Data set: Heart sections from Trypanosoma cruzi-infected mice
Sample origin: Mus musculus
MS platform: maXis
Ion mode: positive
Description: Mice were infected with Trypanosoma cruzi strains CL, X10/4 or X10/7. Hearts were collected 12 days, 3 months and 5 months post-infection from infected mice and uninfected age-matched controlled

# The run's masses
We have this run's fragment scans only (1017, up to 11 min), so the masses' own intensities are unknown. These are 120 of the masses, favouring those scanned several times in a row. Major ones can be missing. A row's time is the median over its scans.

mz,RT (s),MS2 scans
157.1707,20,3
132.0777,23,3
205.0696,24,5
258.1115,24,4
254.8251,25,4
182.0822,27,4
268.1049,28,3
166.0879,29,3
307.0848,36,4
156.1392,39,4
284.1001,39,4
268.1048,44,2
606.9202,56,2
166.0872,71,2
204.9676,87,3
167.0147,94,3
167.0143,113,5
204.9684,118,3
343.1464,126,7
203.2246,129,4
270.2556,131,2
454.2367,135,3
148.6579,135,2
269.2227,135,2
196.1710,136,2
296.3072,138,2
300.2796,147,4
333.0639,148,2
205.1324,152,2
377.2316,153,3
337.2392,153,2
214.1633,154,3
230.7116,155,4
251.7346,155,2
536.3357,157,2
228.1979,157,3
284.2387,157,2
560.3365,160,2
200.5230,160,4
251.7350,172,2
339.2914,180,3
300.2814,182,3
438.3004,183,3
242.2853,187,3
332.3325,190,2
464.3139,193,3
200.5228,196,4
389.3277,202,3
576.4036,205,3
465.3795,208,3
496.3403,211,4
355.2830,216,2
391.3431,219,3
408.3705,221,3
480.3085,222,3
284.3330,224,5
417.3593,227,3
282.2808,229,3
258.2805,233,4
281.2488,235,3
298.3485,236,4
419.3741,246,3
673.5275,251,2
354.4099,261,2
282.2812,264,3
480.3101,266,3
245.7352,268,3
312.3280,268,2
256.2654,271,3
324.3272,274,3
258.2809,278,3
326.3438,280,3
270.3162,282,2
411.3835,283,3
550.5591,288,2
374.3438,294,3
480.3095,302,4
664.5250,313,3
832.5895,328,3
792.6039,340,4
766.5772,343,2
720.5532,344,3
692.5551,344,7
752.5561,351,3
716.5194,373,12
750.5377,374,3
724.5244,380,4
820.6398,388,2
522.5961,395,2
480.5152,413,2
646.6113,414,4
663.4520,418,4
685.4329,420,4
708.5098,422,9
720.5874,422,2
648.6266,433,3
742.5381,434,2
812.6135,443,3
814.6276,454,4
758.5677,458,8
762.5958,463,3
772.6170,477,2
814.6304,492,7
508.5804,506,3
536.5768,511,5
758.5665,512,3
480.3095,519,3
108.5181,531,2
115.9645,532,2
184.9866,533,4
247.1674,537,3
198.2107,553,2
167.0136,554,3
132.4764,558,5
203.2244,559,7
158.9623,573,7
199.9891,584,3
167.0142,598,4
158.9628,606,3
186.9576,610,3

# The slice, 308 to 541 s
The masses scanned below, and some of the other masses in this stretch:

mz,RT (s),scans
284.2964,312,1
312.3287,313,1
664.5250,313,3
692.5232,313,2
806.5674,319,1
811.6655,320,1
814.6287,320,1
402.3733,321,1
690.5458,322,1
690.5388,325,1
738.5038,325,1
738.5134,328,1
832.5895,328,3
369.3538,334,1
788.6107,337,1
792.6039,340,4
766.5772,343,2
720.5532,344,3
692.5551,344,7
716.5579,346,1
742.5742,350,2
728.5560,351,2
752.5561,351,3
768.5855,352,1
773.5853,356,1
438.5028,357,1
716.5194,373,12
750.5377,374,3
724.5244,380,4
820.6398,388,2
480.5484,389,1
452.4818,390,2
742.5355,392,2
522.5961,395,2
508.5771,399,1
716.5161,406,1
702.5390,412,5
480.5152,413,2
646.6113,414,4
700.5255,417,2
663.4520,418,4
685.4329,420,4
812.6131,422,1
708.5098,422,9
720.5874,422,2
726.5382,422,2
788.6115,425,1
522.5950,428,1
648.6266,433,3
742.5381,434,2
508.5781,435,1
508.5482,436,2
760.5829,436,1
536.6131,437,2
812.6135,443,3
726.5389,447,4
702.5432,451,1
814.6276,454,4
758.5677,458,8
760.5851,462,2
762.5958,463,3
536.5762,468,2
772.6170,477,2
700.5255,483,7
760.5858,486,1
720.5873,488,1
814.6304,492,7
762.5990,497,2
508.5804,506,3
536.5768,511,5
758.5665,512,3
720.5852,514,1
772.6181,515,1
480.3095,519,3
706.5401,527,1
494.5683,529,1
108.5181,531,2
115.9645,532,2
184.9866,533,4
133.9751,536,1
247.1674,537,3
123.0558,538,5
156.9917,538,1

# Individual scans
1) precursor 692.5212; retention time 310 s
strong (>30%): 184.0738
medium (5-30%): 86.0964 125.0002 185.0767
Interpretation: [M+H]+ of PC 29:0, C37H74NO8P. (p = 0.99).
Peaks: 86.0964 C5H12N+

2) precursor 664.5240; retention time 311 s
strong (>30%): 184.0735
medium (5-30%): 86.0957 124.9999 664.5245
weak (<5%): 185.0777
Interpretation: [M+H]+ of PC O-28:0, C36H74NO7P. (p = 0.99).
Peaks: 86.0957 C5H12N+; 664.5245 C36H75NO7P+ (precursor)

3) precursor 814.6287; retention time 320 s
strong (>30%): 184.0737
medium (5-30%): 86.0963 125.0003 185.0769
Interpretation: Likely formula C46H88NO8P ([M+H]+, ion C46H89NO8P+). (p = 0.98). Class: Glycerophospholipids.
Peaks: 86.0963 C5H12N+

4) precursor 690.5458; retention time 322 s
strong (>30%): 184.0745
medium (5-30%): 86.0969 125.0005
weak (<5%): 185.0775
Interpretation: [M+H]+ of PC O-30:1, C38H76NO7P. (p = 0.98).
Peaks: 86.0969 C5H12N+

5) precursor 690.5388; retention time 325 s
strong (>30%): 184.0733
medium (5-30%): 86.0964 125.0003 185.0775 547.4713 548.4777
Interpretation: [M+H]+ of PC O-30:1, C38H76NO7P. (p = 0.96).
Peaks: 86.0964 C5H12N+; 548.4777 C31H67NO4P+

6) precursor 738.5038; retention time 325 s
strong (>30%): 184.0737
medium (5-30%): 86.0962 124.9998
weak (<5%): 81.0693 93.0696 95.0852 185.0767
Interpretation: Tentative composition C41H73NO8P+.
Peaks: 81.0693 C6H9+; 86.0962 C5H12N+

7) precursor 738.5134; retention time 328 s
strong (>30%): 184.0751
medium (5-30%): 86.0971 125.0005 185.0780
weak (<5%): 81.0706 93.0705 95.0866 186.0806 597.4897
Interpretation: Tentative composition C41H73NO8P+.
Peaks: 86.0971 C5H12N+; 597.4897 C39H65O4+

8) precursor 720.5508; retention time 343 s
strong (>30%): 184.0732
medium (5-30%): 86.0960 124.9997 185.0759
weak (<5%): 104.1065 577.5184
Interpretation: Composition C39H79NO8P+; not identified further. (p = 1.00). Class: Glycerophospholipids.
Peaks: 86.0960 C5H12N+

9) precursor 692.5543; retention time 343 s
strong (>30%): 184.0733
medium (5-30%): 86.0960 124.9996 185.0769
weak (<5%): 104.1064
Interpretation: [M+H]+ of PC O-30:0, C38H78NO7P. (p = 0.98).
Peaks: 86.0960 C5H12N+

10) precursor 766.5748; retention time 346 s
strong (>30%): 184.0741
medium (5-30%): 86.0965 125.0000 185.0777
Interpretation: Composition C44H81NO7P+; not identified further. (p = 0.99). Class: Glycerophospholipids.
Peaks: 86.0965 C5H12N+

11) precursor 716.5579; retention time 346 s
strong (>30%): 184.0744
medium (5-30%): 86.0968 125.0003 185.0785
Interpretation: Likely formula C40H78NO7P ([M+H]+, ion C40H79NO7P+). (p = 0.98). Class: Glycerophospholipids.
Peaks: 86.0968 C5H12N+

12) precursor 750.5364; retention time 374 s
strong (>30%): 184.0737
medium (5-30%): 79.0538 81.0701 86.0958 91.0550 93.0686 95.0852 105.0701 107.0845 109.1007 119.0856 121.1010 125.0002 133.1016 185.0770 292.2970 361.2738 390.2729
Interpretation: Tentative composition C43H77NO7P+. (p = 0.63).
Peaks: 79.0538 C6H7+; 81.0701 C6H9+; 86.0958 C5H12N+; 91.0550 C7H7+; 93.0686 C7H9+; 95.0852 C7H11+; 105.0701 C8H9+; 107.0845 C8H11+; 109.1007 C8H13+; 119.0856 C9H11+; 121.1010 C9H13+; 133.1016 C10H13+; 292.2970 C20H38N+; 361.2738 C23H37O3+

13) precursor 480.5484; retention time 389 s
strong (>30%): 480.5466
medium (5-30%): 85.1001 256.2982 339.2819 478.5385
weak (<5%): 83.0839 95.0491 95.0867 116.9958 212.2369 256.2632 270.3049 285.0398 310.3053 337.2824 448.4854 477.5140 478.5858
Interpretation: Tentative composition C33H70N+. This scan alone may not settle the call.

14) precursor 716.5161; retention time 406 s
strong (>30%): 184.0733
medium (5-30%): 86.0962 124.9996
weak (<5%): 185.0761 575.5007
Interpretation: Likely the lipid PE 34:2 (C39H74NO8P, [M+H]+). (p = 0.86).
Peaks: 86.0962 C5H12N+

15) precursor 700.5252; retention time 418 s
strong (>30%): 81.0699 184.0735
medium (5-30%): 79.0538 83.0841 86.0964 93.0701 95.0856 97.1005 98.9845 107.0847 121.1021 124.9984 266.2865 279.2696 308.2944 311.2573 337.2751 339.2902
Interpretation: Tentative composition C39H75NO7P+. (p = 0.53).
Peaks: 79.0538 C6H7+; 81.0699 C6H9+; 83.0841 C6H11+; 86.0964 C5H12N+; 93.0701 C7H9+; 95.0856 C7H11+; 97.1005 C7H13+; 98.9845 H4O4P+; 107.0847 C8H11+; 121.1021 C9H13+; 266.2865 C18H36N+; 279.2696 C19H35O+; 308.2944 C20H38NO+; 311.2573 C19H35O3+; 337.2751 C21H37O3+; 339.2902 C21H39O3+

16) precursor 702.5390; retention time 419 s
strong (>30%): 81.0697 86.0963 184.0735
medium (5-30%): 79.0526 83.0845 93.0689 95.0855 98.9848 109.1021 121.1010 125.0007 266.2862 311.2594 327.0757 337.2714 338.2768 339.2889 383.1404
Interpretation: Likely the lipid PE O-34:2 (C39H76NO7P, [M+H]+). (p = 0.86).
Peaks: 79.0526 C6H7+; 81.0697 C6H9+; 83.0845 C6H11+; 86.0963 C5H12N+; 93.0689 C7H9+; 95.0855 C7H11+; 98.9848 H4O4P+; 109.1021 C8H13+; 121.1010 C9H13+; 266.2862 C18H36N+; 311.2594 C19H35O3+; 337.2714 C21H37O3+; 339.2889 C21H39O3+

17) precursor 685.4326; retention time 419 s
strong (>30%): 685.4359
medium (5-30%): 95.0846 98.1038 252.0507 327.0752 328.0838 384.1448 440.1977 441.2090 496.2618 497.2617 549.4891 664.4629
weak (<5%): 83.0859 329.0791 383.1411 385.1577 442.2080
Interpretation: Tentative composition C42H63NaO4P+. This ion alone may not settle the call.

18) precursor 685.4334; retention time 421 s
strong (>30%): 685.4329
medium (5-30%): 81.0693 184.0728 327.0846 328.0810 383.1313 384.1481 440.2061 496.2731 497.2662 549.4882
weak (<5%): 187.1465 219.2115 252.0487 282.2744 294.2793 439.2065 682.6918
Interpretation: Likely formula C42H63O4P ([M+Na]+, ion C42H63NaO4P+). This ion alone may not settle the call. (p = 0.77).
Peaks: 219.2115 C16H27+; 685.4329 C42H63NaO4P+ (precursor)

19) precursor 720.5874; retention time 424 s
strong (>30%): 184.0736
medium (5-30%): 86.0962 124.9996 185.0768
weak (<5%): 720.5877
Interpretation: Composition C40H83NO7P+; not identified further. (p = 1.00). Class: Glycerophospholipids.
Peaks: 86.0962 C5H12N+; 720.5877 C40H83NO7P+ (precursor)

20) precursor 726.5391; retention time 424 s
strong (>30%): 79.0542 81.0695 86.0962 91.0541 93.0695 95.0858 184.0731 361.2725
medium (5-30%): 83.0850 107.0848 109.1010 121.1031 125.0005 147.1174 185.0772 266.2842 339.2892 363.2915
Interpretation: Tentatively the lipid PE O-36:4 (C41H76NO7P, [M+H]+). This scan alone may not settle the call. (p = 0.66).
Peaks: 79.0542 C6H7+; 81.0695 C6H9+; 83.0850 C6H11+; 86.0962 C5H12N+; 91.0541 C7H7+; 93.0695 C7H9+; 95.0858 C7H11+; 107.0848 C8H11+; 109.1010 C8H13+; 121.1031 C9H13+; 147.1174 C11H15+; 266.2842 C18H36N+; 339.2892 C21H39O3+; 361.2725 C23H37O3+; 363.2915 C23H39O3+

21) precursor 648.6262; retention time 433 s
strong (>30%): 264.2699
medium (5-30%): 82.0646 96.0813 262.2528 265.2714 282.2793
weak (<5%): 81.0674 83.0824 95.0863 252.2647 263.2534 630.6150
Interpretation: [M+H]+ of Cer 42:2;O2, C42H81NO3. (p = 0.95).
Peaks: 82.0646 C5H8N+; 96.0813 C6H10N+; 262.2528 C18H32N+; 264.2699 C18H34N+; 282.2793 C18H36NO+; 630.6150 C42H80NO2+ loss of H2O

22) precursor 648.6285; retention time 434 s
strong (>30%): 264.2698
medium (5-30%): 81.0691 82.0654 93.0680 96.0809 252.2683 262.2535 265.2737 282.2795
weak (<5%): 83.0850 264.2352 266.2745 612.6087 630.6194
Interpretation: Tentatively the lipid Cer 42:2;O2 (C42H81NO3, [M+H]+). (p = 0.58).
Peaks: 81.0691 C6H9+; 82.0654 C5H8N+; 83.0850 C6H11+; 96.0809 C6H10N+; 252.2683 C17H34N+; 262.2535 C18H32N+; 264.2698 C18H34N+; 282.2795 C18H36NO+; 630.6194 C42H80NO2+ loss of H2O

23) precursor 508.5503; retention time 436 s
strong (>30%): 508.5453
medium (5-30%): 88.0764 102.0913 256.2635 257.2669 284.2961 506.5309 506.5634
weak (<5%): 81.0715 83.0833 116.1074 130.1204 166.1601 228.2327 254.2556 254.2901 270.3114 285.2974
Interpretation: Likely formula C34H69NO ([M+H]+, ion C34H70NO+). (p = 0.74).
Peaks: 81.0715 C6H9+; 88.0764 C4H10NO+; 102.0913 C5H12NO+; 116.1074 C6H14NO+; 166.1601 C11H20N+; 228.2327 C14H30NO+; 256.2635 C16H34NO+; 284.2961 C18H38NO+; 508.5453 C34H70NO+ (precursor)
Candidates for C34H69NO [M+H]+, with the chance of each: N-octadecylhexadecanamide, CCCCCCCCCCCCCCCCCCNC(=O)CCCCCCCCCCCCCCC: 39%; N-hexadecyloctadecanamide, CCCCCCCCCCCCCCCCCC(=O)NCCCCCCCCCCCCCCCC: 7%; not listed: 54%

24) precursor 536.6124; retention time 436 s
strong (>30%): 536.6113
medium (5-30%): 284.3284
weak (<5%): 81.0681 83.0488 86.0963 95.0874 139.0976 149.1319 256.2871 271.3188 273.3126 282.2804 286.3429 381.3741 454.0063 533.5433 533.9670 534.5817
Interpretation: Tentative composition C37H78N+. This scan alone may not settle the call. (p = 0.79).
Peaks: 86.0963 C5H12N+; 284.3284 C19H42N+; 536.6113 C37H78N+ (precursor)
Candidates for C37H77N [M+H]+, with the chance of each: N-methyl-N-octadecyloctadecan-1-amine, CCCCCCCCCCCCCCCCCCN(C)CCCCCCCCCCCCCCCCCC: 14%; not listed: 86%

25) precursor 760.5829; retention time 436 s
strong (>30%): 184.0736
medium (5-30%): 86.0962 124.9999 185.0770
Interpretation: Composition C42H83NO8P+; not identified further. (p = 0.99). Class: Glycerophospholipids.
Peaks: 86.0962 C5H12N+

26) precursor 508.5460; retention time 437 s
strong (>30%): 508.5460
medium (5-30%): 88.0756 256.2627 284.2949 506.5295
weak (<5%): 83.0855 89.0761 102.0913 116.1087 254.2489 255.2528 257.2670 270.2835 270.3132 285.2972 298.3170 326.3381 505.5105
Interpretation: Likely formula C34H69NO ([M+H]+, ion C34H70NO+). (p = 0.92). Class: Fatty Acyls.
Peaks: 83.0855 C6H11+; 88.0756 C4H10NO+; 102.0913 C5H12NO+; 116.1087 C6H14NO+; 254.2489 C16H32NO+; 256.2627 C16H34NO+; 270.3132 C18H40N+; 284.2949 C18H38NO+; 508.5460 C34H70NO+ (precursor)
Candidates for C34H69NO [M+H]+, with the chance of each: N-octadecylhexadecanamide, CCCCCCCCCCCCCCCCCCNC(=O)CCCCCCCCCCCCCCC: 51%; N-hexadecyloctadecanamide, CCCCCCCCCCCCCCCCCC(=O)NCCCCCCCCCCCCCCCC: 10%; not listed: 39%

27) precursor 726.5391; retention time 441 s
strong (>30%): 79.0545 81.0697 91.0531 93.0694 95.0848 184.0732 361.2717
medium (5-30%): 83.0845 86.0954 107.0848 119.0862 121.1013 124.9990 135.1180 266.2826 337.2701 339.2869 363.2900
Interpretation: Tentative composition C41H77NO7P+. This scan alone may not settle the call. (p = 0.55).
Peaks: 79.0545 C6H7+; 81.0697 C6H9+; 83.0845 C6H11+; 86.0954 C5H12N+; 91.0531 C7H7+; 93.0694 C7H9+; 95.0848 C7H11+; 107.0848 C8H11+; 119.0862 C9H11+; 121.1013 C9H13+; 135.1180 C10H15+; 266.2826 C18H36N+; 339.2869 C21H39O3+; 361.2717 C23H37O3+; 363.2900 C23H39O3+

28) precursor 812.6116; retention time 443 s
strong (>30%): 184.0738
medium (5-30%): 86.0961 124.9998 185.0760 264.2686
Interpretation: [M+H]+ of PC 38:3, C46H86NO8P. (p = 0.97).
Peaks: 86.0961 C5H12N+; 264.2686 C18H34N+

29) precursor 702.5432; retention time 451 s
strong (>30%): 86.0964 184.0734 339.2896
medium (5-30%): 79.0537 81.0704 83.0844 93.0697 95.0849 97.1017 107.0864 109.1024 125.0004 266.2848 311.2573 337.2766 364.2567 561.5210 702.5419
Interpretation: Composition C39H77NO7P+; not identified further. (p = 0.97). Class: Glycerophospholipids.
Peaks: 79.0537 C6H7+; 81.0704 C6H9+; 83.0844 C6H11+; 86.0964 C5H12N+; 93.0697 C7H9+; 95.0849 C7H11+; 97.1017 C7H13+; 107.0864 C8H11+; 109.1024 C8H13+; 266.2848 C18H36N+; 311.2573 C19H35O3+; 337.2766 C21H37O3+; 339.2896 C21H39O3+; 702.5419 C39H77NO7P+ (precursor)

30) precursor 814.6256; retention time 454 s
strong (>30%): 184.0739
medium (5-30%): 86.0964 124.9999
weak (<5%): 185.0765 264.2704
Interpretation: Likely formula C46H88NO8P ([M+H]+, ion C46H89NO8P+). (p = 0.98). Class: Glycerophospholipids.
Peaks: 86.0964 C5H12N+

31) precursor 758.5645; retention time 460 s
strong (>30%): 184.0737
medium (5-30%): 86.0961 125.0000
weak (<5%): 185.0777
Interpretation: [M+H]+ of PC 34:2, C42H80NO8P. (p = 0.98).
Peaks: 86.0961 C5H12N+

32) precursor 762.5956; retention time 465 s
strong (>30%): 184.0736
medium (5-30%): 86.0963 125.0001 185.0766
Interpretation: [M+H]+ of PC 34:0, C42H84NO8P. (p = 0.95).
Peaks: 86.0963 C5H12N+

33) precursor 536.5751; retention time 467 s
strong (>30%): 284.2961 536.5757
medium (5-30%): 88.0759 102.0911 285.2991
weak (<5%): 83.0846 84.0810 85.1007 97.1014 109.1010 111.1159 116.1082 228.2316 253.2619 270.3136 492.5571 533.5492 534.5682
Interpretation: Likely formula C36H73NO ([M+H]+, ion C36H74NO+). (p = 0.95). Class: Fatty Acyls.
Peaks: 83.0846 C6H11+; 84.0810 C5H10N+; 85.1007 C6H13+; 88.0759 C4H10NO+; 97.1014 C7H13+; 102.0911 C5H12NO+; 109.1010 C8H13+; 111.1159 C8H15+; 116.1082 C6H14NO+; 228.2316 C14H30NO+; 270.3136 C18H40N+; 284.2961 C18H38NO+; 536.5757 C36H74NO+ (precursor)
Candidates for C36H73NO [M+H]+, with the chance of each: N-octadecyloctadecanamide, CCCCCCCCCCCCCCCCCCNC(=O)CCCCCCCCCCCCCCCCC: 51%; CCCCCCCCCCCCCCCCCCNC(=O)CCCCCCCCCCCCCCC(C)C (in silico): 3%; not listed: 46%

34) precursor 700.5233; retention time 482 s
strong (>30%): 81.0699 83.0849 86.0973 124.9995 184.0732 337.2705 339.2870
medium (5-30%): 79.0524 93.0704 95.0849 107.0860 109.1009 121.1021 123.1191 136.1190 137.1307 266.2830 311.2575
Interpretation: Composition C39H75NO7P+; not identified further. (p = 0.92). Class: Glycerophospholipids.
Peaks: 81.0699 C6H9+; 83.0849 C6H11+; 86.0973 C5H12N+; 93.0704 C7H9+; 95.0849 C7H11+; 107.0860 C8H11+; 109.1009 C8H13+; 121.1021 C9H13+; 266.2830 C18H36N+; 311.2575 C19H35O3+; 337.2705 C21H37O3+; 339.2870 C21H39O3+

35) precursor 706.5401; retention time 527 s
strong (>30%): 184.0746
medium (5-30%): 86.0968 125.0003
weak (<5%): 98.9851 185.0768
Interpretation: Likely formula C38H76NO8P ([M+H]+, ion C38H77NO8P+). (p = 0.97). Class: Glycerophospholipids.
Peaks: 86.0968 C5H12N+

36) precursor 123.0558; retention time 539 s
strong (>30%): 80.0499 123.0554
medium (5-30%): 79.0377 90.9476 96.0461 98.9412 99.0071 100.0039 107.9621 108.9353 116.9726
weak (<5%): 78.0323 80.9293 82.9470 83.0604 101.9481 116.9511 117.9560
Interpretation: Likely formula C6H6N2O ([M+H]+, ion C6H7N2O+). (p = 0.92). Class: Pyridines and derivatives.
Peaks: 78.0323 C5H4N+ loss of CH3NO; 80.0499 C5H6N+ loss of HNCO; 96.0461 C5H6NO+ loss of HCN; 123.0554 C6H7N2O+ (precursor)
Candidates for C6H6N2O [M+H]+, with the chance of each: Nicotinamide, NC(=O)c1cccnc1: 33%; Isonicotinamide, NC(=O)c1ccncc1: 14%; 4H-pyrrolo[1,2-e][1,2,5]oxadiazine, C1=NOc2cccn2C1: 3%; not listed: 50%

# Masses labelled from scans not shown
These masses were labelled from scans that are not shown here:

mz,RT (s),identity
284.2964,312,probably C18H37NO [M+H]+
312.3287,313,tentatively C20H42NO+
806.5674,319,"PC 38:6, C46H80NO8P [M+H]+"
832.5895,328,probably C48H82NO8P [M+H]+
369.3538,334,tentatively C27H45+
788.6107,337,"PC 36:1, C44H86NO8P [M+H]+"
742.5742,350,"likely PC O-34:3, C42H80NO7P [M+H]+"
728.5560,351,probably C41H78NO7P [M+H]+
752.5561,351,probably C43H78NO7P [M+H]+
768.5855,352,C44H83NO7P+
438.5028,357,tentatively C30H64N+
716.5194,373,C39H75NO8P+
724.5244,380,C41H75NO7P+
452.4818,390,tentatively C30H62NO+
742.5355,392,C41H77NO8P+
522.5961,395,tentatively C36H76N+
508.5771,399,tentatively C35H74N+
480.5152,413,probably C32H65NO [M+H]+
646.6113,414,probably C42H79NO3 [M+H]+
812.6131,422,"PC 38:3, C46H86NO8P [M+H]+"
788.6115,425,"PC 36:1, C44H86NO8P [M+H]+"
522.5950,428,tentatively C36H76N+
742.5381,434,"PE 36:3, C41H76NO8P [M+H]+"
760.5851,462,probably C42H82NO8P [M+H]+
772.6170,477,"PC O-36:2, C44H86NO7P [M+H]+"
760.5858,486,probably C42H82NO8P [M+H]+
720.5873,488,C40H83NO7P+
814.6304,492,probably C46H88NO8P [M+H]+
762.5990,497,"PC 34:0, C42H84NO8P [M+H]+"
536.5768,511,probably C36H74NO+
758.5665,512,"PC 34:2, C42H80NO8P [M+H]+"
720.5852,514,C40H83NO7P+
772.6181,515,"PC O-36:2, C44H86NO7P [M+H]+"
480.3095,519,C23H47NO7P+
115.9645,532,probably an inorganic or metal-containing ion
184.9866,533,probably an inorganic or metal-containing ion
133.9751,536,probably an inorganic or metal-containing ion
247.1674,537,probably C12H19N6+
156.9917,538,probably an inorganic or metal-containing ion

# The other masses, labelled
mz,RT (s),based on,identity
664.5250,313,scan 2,"PC O-28:0, C36H74NO7P [M+H]+"
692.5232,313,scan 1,"PC 29:0, C37H74NO8P [M+H]+"
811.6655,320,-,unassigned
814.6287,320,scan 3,probably C46H88NO8P [M+H]+
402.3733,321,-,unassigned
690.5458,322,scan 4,"PC O-30:1, C38H76NO7P [M+H]+"
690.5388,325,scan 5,"PC O-30:1, C38H76NO7P [M+H]+"
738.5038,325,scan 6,tentatively C41H73NO8P+
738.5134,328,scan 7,tentatively C41H73NO8P+
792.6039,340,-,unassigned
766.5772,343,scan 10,C44H81NO7P+
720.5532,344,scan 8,C39H79NO8P+
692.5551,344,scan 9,"PC O-30:0, C38H78NO7P [M+H]+"
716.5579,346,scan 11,probably C40H78NO7P [M+H]+
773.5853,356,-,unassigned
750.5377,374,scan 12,tentatively C43H77NO7P+
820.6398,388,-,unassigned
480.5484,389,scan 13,tentatively C33H70N+
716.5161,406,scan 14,"likely PE 34:2, C39H74NO8P [M+H]+"
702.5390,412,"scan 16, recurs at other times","likely PE O-34:2, C39H76NO7P [M+H]+ (perhaps background, or a peak's tail)"
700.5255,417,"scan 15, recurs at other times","tentatively C39H75NO7P+ (perhaps background, or a peak's tail)"
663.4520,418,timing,probably [M+H]+ of the molecule that gives 685.4329 (C42H63O4P)
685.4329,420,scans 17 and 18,probably C42H63O4P [M+Na]+
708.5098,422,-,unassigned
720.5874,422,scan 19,C40H83NO7P+
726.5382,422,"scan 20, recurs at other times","tentatively PE O-36:4, C41H76NO7P [M+H]+ (perhaps background, or a peak's tail)"
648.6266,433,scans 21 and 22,"Cer 42:2;O2, C42H81NO3 [M+H]+"
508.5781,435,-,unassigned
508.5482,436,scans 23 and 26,probably C34H69NO [M+H]+
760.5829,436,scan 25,C42H83NO8P+
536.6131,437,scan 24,tentatively C37H78N+
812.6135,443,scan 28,"PC 38:3, C46H86NO8P [M+H]+"
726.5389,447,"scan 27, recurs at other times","tentatively C41H77NO7P+ (perhaps background, or a peak's tail)"
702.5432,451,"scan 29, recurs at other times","C39H77NO7P+ (perhaps background, or a peak's tail)"
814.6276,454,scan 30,probably C46H88NO8P [M+H]+
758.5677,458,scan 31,"PC 34:2, C42H80NO8P [M+H]+"
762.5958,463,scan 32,"PC 34:0, C42H84NO8P [M+H]+"
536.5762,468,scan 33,probably C36H73NO [M+H]+
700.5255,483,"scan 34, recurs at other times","C39H75NO7P+ (perhaps background, or a peak's tail)"
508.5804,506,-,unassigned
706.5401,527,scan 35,probably C38H76NO8P [M+H]+
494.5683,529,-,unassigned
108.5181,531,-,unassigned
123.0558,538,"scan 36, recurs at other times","probably C6H6N2O [M+H]+ (perhaps background, or a peak's tail)"

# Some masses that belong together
- At 420 s, 2 masses probably come from one molecule, C42H63O4P: 685.4329 [M+Na]+ and 663.4520 [M+H]+.